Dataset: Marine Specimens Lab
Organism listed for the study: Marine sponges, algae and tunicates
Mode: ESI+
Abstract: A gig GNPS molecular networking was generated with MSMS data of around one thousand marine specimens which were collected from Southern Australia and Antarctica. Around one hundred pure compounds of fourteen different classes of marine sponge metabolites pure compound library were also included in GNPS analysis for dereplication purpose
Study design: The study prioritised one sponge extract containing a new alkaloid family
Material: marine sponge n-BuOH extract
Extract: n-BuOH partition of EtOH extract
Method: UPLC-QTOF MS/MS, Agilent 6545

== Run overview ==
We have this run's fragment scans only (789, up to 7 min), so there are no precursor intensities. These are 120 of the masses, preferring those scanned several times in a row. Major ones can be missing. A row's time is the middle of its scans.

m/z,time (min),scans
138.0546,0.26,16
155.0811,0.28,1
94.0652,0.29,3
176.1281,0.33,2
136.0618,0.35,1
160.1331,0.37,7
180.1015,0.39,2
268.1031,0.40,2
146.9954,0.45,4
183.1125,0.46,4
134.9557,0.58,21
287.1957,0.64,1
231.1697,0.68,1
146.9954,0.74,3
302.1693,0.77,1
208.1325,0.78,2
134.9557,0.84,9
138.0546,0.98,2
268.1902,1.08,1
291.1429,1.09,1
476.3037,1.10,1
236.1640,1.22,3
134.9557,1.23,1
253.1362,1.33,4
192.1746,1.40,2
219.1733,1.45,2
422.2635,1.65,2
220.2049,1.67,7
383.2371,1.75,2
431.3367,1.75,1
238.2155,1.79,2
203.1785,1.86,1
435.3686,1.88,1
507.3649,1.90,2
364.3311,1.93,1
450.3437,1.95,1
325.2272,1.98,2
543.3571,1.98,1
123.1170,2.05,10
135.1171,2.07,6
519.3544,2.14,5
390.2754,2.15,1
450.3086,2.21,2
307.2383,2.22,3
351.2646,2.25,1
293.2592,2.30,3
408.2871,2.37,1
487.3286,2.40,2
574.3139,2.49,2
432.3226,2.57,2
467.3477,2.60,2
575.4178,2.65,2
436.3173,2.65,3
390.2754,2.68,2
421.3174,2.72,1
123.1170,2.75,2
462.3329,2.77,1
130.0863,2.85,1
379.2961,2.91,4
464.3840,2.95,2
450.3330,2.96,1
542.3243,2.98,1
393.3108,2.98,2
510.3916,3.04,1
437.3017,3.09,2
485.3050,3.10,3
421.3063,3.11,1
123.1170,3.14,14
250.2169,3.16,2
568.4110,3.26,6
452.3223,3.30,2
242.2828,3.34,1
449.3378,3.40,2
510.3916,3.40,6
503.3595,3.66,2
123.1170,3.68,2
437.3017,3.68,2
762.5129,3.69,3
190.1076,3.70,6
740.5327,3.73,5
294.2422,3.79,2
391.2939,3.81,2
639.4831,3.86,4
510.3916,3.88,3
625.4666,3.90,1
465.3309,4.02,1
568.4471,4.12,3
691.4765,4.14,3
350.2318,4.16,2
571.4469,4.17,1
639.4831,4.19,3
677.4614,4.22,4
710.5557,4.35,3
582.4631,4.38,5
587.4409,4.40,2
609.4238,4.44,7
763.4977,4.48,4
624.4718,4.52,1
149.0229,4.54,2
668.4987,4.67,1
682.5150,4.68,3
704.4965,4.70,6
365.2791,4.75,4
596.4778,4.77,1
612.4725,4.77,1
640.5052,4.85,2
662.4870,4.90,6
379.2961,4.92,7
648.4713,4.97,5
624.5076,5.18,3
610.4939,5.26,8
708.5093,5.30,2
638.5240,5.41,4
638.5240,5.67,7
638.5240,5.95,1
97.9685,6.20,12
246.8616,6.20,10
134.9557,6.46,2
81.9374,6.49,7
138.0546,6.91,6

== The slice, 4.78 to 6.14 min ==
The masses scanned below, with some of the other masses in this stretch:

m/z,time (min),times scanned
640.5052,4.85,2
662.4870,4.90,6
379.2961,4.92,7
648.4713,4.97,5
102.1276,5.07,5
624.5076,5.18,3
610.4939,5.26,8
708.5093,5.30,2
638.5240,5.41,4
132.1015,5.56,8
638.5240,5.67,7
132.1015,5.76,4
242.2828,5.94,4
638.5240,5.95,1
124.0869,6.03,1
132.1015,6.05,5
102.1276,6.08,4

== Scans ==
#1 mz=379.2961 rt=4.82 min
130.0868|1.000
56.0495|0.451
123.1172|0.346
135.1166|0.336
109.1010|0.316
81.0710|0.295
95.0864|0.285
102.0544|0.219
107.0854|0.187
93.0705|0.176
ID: Ion formula probably C22H39N2O3+. Estimated probability 0.56.
Peaks: 135.1166 = C10H15+; 130.0868 = C6H12NO2+; 123.1172 = C9H15+; 109.1010 = C8H13+; 107.0854 = C8H11+; 102.0544 = C4H8NO2+; 95.0864 = C7H11+; 93.0705 = C7H9+; 81.0710 = C6H9+; 56.0495 = C3H6N+

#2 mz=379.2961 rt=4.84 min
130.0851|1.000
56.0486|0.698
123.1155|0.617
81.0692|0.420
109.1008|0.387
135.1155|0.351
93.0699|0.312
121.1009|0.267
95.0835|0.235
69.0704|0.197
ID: Ion formula probably C22H39N2O3+. Estimated probability 0.56.
Peaks: 135.1155 = C10H15+; 130.0851 = C6H12NO2+; 123.1155 = C9H15+; 121.1009 = C9H13+; 109.1008 = C8H13+; 93.0699 = C7H9+; 81.0692 = C6H9+; 69.0704 = C5H9+; 56.0486 = C3H6N+

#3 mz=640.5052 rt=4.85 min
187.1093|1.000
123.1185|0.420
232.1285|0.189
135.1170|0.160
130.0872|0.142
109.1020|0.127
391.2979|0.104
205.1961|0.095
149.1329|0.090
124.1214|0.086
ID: By mass alone: 149.1329 C11H17+, 135.1170 C10H15+, 130.0872 C6H12NO2+, 109.1020 C8H13+. No formula scored well. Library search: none.

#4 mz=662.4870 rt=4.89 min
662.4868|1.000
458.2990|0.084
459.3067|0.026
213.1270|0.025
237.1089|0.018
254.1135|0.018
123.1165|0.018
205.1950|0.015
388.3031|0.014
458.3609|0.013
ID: No formula scored well. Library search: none.

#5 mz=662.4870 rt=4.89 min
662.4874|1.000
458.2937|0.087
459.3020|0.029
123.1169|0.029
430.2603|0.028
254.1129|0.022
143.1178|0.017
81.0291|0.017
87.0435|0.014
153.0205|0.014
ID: By mass alone: 123.1169 C9H15+, 87.0435 C4H7O2+. No formula scored well. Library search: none.

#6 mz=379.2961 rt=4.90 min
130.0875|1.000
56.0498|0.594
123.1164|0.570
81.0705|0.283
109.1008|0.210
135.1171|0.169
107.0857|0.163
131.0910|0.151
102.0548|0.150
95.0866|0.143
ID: Ion formula probably C22H39N2O3+. Estimated probability 0.56.
Peaks: 135.1171 = C10H15+; 130.0875 = C6H12NO2+; 123.1164 = C9H15+; 109.1008 = C8H13+; 107.0857 = C8H11+; 102.0548 = C4H8NO2+; 95.0866 = C7H11+; 81.0705 = C6H9+; 56.0498 = C3H6N+

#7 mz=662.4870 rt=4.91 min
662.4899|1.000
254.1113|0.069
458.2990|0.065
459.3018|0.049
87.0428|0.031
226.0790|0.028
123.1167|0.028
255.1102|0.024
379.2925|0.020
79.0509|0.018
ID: By mass alone: 123.1167 C9H15+, 87.0428 C4H7O2+. No formula scored well. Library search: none.

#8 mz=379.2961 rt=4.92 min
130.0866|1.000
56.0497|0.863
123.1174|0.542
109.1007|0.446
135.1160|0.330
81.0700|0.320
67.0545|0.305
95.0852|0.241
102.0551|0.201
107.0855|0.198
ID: Ion formula probably C22H39N2O3+. Estimated probability 0.56.
Peaks: 135.1160 = C10H15+; 130.0866 = C6H12NO2+; 123.1174 = C9H15+; 109.1007 = C8H13+; 107.0855 = C8H11+; 102.0551 = C4H8NO2+; 95.0852 = C7H11+; 81.0700 = C6H9+; 67.0545 = C5H7+; 56.0497 = C3H6N+

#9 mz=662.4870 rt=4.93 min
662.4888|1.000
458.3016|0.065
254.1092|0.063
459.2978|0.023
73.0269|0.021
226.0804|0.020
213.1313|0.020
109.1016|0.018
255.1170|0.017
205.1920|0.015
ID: By mass alone: 109.1016 C8H13+, 73.0269 C3H5O2+. No formula scored well. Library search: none.

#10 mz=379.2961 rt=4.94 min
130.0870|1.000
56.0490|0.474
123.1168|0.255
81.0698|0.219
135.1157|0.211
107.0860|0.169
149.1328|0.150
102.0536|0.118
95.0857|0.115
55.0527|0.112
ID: Ion formula probably C22H39N2O3+. Estimated probability 0.56.
Peaks: 149.1328 = C11H17+; 135.1157 = C10H15+; 130.0870 = C6H12NO2+; 123.1168 = C9H15+; 107.0860 = C8H11+; 102.0536 = C4H8NO2+; 95.0857 = C7H11+; 81.0698 = C6H9+; 56.0490 = C3H6N+; 55.0527 = C4H7+

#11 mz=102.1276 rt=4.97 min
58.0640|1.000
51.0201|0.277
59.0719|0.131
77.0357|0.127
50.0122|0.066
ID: Likely Triethylamine, CCN(CC)CC (C6H15N, [M+H]+). Estimated probability 0.76. Likely class: Organonitrogen compounds.
Peaks: 58.0640 = C3H8N+
Candidates for C6H15N [M+H]+, with the chance of each: 76% Triethylamine, CCN(CC)CC; 24% not listed

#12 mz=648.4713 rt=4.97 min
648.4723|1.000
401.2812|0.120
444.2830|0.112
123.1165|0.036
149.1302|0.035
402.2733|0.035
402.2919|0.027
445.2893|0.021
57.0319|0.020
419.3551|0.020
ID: By mass alone: 57.0319 C3H5O+. No formula scored well. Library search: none.

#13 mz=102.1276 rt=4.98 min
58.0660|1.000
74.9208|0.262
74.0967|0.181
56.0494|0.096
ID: C6H16N+; most likely C6H15N as [M+H]+. No structure assigned. Estimated probability 0.98. Likely class: Organonitrogen compounds.
Peaks: 74.0967 = C4H12N+; 58.0660 = C3H8N+
Candidates for C6H15N [M+H]+, with the chance of each: 38% Triethylamine, CCN(CC)CC; 12% hexylamine, CCCCCCN; 9% 1,3-Dimethylbutylamine, CC(C)CC(C)N; 6% N,N-dimethylbutylamine, CCCCN(C)C; 35% not listed

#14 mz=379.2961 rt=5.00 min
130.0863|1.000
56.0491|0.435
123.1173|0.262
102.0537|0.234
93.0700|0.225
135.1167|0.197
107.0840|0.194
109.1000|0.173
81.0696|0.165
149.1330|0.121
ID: Ion formula probably C22H39N2O3+. Estimated probability 0.56.
Peaks: 149.1330 = C11H17+; 135.1167 = C10H15+; 130.0863 = C6H12NO2+; 123.1173 = C9H15+; 109.1000 = C8H13+; 107.0840 = C8H11+; 102.0537 = C4H8NO2+; 93.0700 = C7H9+; 81.0696 = C6H9+; 56.0491 = C3H6N+

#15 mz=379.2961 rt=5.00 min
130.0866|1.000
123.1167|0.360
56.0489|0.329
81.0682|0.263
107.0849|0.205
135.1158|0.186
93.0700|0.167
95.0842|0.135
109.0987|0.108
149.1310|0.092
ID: Ion formula probably C22H39N2O3+. Estimated probability 0.56.
Peaks: 149.1310 = C11H17+; 135.1158 = C10H15+; 130.0866 = C6H12NO2+; 123.1167 = C9H15+; 107.0849 = C8H11+; 95.0842 = C7H11+; 93.0700 = C7H9+; 56.0489 = C3H6N+

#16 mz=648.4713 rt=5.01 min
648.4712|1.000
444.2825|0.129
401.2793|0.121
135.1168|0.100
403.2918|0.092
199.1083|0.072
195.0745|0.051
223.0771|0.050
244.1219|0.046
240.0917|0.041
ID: By mass alone: 135.1168 C10H15+. No formula scored well. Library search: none.

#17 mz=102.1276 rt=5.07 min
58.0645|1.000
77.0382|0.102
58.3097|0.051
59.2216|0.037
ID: C6H16N+; most likely C6H15N as [M+H]+. No structure assigned. Estimated probability 0.87. Likely class: Organonitrogen compounds. A better scan would help confirm this.
Peaks: 58.0645 = C3H8N+
Candidates for C6H15N [M+H]+, with the chance of each: 31% Triethylamine, CCN(CC)CC; 7% 1,3-Dimethylbutylamine, CC(C)CC(C)N; 6% 4-methylpentan-1-amine, CC(C)CCCN; 56% not listed

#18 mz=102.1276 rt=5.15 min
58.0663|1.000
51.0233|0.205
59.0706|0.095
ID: Likely Triethylamine, CCN(CC)CC (C6H15N, [M+H]+). Estimated probability 0.76. Likely class: Organonitrogen compounds.
Peaks: 58.0663 = C3H8N+
Candidates for C6H15N [M+H]+, with the chance of each: 76% Triethylamine, CCN(CC)CC; 24% not listed

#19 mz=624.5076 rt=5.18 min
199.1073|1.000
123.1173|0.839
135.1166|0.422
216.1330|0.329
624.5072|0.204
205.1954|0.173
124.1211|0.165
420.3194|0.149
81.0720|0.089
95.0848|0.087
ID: By mass alone: 135.1166 C10H15+, 123.1173 C9H15+. No formula scored well. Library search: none.

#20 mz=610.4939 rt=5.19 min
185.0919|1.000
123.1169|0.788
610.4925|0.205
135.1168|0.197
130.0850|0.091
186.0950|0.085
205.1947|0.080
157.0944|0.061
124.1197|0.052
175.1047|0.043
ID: By mass alone: 135.1168 C10H15+, 123.1169 C9H15+. No formula scored well. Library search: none.

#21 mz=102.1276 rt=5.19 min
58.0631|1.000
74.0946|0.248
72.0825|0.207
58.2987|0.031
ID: Composition C6H16N+; not identified further. A better scan would help confirm this. Much of the strong signal is not assigned to this ion.

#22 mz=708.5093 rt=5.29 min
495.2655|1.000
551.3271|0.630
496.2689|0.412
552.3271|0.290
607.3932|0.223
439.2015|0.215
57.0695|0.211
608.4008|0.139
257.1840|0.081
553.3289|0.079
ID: By mass alone: 57.0695 C4H9+. No formula scored well. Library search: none.

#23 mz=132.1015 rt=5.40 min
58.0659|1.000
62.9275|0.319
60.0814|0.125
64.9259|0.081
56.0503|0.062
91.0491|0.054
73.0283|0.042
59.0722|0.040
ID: Composition C6H14NO2+; not identified further. Estimated probability 1.00.
Peaks: 73.0283 = C3H5O2+; 60.0814 = C3H10N+; 58.0659 = C3H8N+; 56.0503 = C3H6N+
Candidates, with the chance of each: 26% Beta-alanine betaine, C[N+](C)(C)CCC(=O)[O-] as [M]+; 6% Alanine betaine, CC(C(=O)[O-])[N+](C)(C)C as [M+H]+; 6% (3-hydroxy-2-oxopropyl)-trimethylazanium, C[N+](C)(C)CC(=O)CO as [M]+; 4% (2-methoxy-2-oxoethyl)-trimethylazanium, COC(=O)C[N+](C)(C)C as [M]+; 58% not listed

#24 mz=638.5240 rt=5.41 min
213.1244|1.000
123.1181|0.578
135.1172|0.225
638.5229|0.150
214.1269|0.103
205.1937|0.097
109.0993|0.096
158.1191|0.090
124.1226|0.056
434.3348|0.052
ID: C40H68N3O3+; most likely C40H67N3O3 as [M+H]+. No structure assigned. Estimated probability 0.74.
Peaks: 638.5229 = C40H68N3O3+ (precursor); 434.3348 = C25H44N3O3+; 213.1244 = C10H17N2O3+; 205.1937 = C15H25+; 135.1172 = C10H15+; 123.1181 = C9H15+
Candidates for C40H67N3O3 [M+H]+, with the chance of each: 14% C=C1CCCC2(C)CCC(C(C)C)C(NC(=O)CN(CC(=O)NC3C(C(C)C)CCC4(C)CCCC(=C)C34)CC(=O)C(C)(C)C)C12 (in silico); 86% not listed

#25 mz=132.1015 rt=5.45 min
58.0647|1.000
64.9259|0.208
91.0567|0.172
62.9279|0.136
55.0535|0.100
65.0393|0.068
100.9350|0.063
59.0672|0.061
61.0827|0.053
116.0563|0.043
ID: Composition C6H14NO2+; not identified further. Estimated probability 1.00.
Peaks: 65.0393 = C5H5+; 58.0647 = C3H8N+; 55.0535 = C4H7+
Candidates, with the chance of each: 26% Beta-alanine betaine, C[N+](C)(C)CCC(=O)[O-] as [M]+; 6% Alanine betaine, CC(C(=O)[O-])[N+](C)(C)C as [M+H]+; 6% (3-hydroxy-2-oxopropyl)-trimethylazanium, C[N+](C)(C)CC(=O)CO as [M]+; 4% (2-methoxy-2-oxoethyl)-trimethylazanium, COC(=O)C[N+](C)(C)C as [M]+; 58% not listed

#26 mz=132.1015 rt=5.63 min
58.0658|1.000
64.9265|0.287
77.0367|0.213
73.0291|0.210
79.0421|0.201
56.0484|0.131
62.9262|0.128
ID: Composition C6H14NO2+; not identified further. Estimated probability 1.00.
Peaks: 73.0291 = C3H5O2+; 58.0658 = C3H8N+; 56.0484 = C3H6N+
Candidates, with the chance of each: 26% Beta-alanine betaine, C[N+](C)(C)CCC(=O)[O-] as [M]+; 6% Alanine betaine, CC(C(=O)[O-])[N+](C)(C)C as [M+H]+; 6% (3-hydroxy-2-oxopropyl)-trimethylazanium, C[N+](C)(C)CC(=O)CO as [M]+; 4% (2-methoxy-2-oxoethyl)-trimethylazanium, COC(=O)C[N+](C)(C)C as [M]+; 58% not listed

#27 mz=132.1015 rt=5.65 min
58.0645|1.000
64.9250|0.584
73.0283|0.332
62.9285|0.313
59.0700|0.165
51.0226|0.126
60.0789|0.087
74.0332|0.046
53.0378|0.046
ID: Composition C6H14NO2+; not identified further. Estimated probability 1.00.
Peaks: 73.0283 = C3H5O2+; 58.0645 = C3H8N+; 53.0378 = C4H5+; 51.0226 = C4H3+
Candidates, with the chance of each: 26% Beta-alanine betaine, C[N+](C)(C)CCC(=O)[O-] as [M]+; 6% Alanine betaine, CC(C(=O)[O-])[N+](C)(C)C as [M+H]+; 6% (3-hydroxy-2-oxopropyl)-trimethylazanium, C[N+](C)(C)CC(=O)CO as [M]+; 4% (2-methoxy-2-oxoethyl)-trimethylazanium, COC(=O)C[N+](C)(C)C as [M]+; 58% not listed

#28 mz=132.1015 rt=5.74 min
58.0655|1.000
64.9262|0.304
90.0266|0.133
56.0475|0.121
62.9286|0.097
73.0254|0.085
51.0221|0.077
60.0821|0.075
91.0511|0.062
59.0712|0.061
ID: Composition C6H14NO2+; not identified further. Estimated probability 1.00.
Peaks: 60.0821 = C3H10N+; 58.0655 = C3H8N+; 51.0221 = C4H3+
Candidates, with the chance of each: 26% Beta-alanine betaine, C[N+](C)(C)CCC(=O)[O-] as [M]+; 6% Alanine betaine, CC(C(=O)[O-])[N+](C)(C)C as [M+H]+; 6% (3-hydroxy-2-oxopropyl)-trimethylazanium, C[N+](C)(C)CC(=O)CO as [M]+; 4% (2-methoxy-2-oxoethyl)-trimethylazanium, COC(=O)C[N+](C)(C)C as [M]+; 58% not listed

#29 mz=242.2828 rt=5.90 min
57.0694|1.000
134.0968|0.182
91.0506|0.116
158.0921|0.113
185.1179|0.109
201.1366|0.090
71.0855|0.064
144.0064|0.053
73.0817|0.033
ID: Composition C16H36N+; not identified further. Estimated probability 1.00. Likely class: Organonitrogen compounds.
Peaks: 71.0855 = C5H11+; 57.0694 = C4H9+

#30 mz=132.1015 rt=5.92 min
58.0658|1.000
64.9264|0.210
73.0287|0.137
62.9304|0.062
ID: Composition C6H14NO2+; not identified further. Estimated probability 1.00.
Peaks: 73.0287 = C3H5O2+; 58.0658 = C3H8N+
Candidates, with the chance of each: 26% Beta-alanine betaine, C[N+](C)(C)CCC(=O)[O-] as [M]+; 6% Alanine betaine, CC(C(=O)[O-])[N+](C)(C)C as [M+H]+; 6% (3-hydroxy-2-oxopropyl)-trimethylazanium, C[N+](C)(C)CC(=O)CO as [M]+; 4% (2-methoxy-2-oxoethyl)-trimethylazanium, COC(=O)C[N+](C)(C)C as [M]+; 58% not listed

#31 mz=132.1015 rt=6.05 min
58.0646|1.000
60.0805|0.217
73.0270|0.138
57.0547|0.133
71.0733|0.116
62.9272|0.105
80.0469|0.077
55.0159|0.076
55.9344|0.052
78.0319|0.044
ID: Composition C6H14NO2+; not identified further. Estimated probability 1.00.
Peaks: 73.0270 = C3H5O2+; 60.0805 = C3H10N+; 58.0646 = C3H8N+
Candidates, with the chance of each: 13% (2-hydroxy-3-oxopropyl)-trimethylazanium, C[N+](C)(C)CC(O)C=O as [M]+; 12% Beta-alanine betaine, C[N+](C)(C)CCC(=O)[O-] as [M]+; 75% not listed

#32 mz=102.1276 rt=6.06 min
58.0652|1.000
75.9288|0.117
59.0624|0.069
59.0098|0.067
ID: C6H16N+; most likely C6H15N as [M+H]+. No structure assigned. Estimated probability 0.96. Likely class: Organonitrogen compounds.
Peaks: 58.0652 = C3H8N+
Candidates for C6H15N [M+H]+, with the chance of each: 38% Triethylamine, CCN(CC)CC; 14% 1,3-Dimethylbutylamine, CC(C)CC(C)N; 8% Dipropylamine, CCCNCCC; 7% hexylamine, CCCCCCN; 33% not listed

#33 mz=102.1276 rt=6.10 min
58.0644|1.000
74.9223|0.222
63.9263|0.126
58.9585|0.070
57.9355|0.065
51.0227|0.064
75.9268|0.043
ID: C6H16N+; most likely C6H15N as [M+H]+. No structure assigned. Estimated probability 0.95. Likely class: Organonitrogen compounds.
Peaks: 58.0644 = C3H8N+
Candidates, with the chance of each: 38% Triethylamine, CCN(CC)CC as [M+H]+; 4% trimethyl(propyl)azanium, CCC[N+](C)(C)C as [M]+; 58% not listed

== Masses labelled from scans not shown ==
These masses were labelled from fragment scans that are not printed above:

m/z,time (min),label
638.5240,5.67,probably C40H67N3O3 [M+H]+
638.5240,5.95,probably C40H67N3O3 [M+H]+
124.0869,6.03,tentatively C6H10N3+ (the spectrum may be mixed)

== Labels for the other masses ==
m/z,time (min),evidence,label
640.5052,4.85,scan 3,unknown
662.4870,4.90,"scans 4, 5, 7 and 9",unknown
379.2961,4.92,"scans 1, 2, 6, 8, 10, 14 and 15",tentatively C22H39N2O3+
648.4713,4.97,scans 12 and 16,unknown
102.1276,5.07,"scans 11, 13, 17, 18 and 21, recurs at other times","likely Triethylamine, C6H15N [M+H]+, usually a lab contaminant (perhaps background, or a peak's tail)"
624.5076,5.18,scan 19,unknown
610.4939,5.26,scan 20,unknown
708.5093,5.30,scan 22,unknown
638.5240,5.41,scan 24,probably C40H67N3O3 [M+H]+
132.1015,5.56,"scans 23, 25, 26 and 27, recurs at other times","C6H14NO2+ (perhaps background, or a peak's tail)"
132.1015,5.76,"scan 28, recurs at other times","C6H14NO2+ (perhaps background, or a peak's tail)"
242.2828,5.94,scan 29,C16H36N+
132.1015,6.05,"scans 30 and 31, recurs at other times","C6H14NO2+ (perhaps background, or a peak's tail)"
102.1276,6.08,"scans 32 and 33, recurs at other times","probably C6H15N [M+H]+ (perhaps background, or a peak's tail)"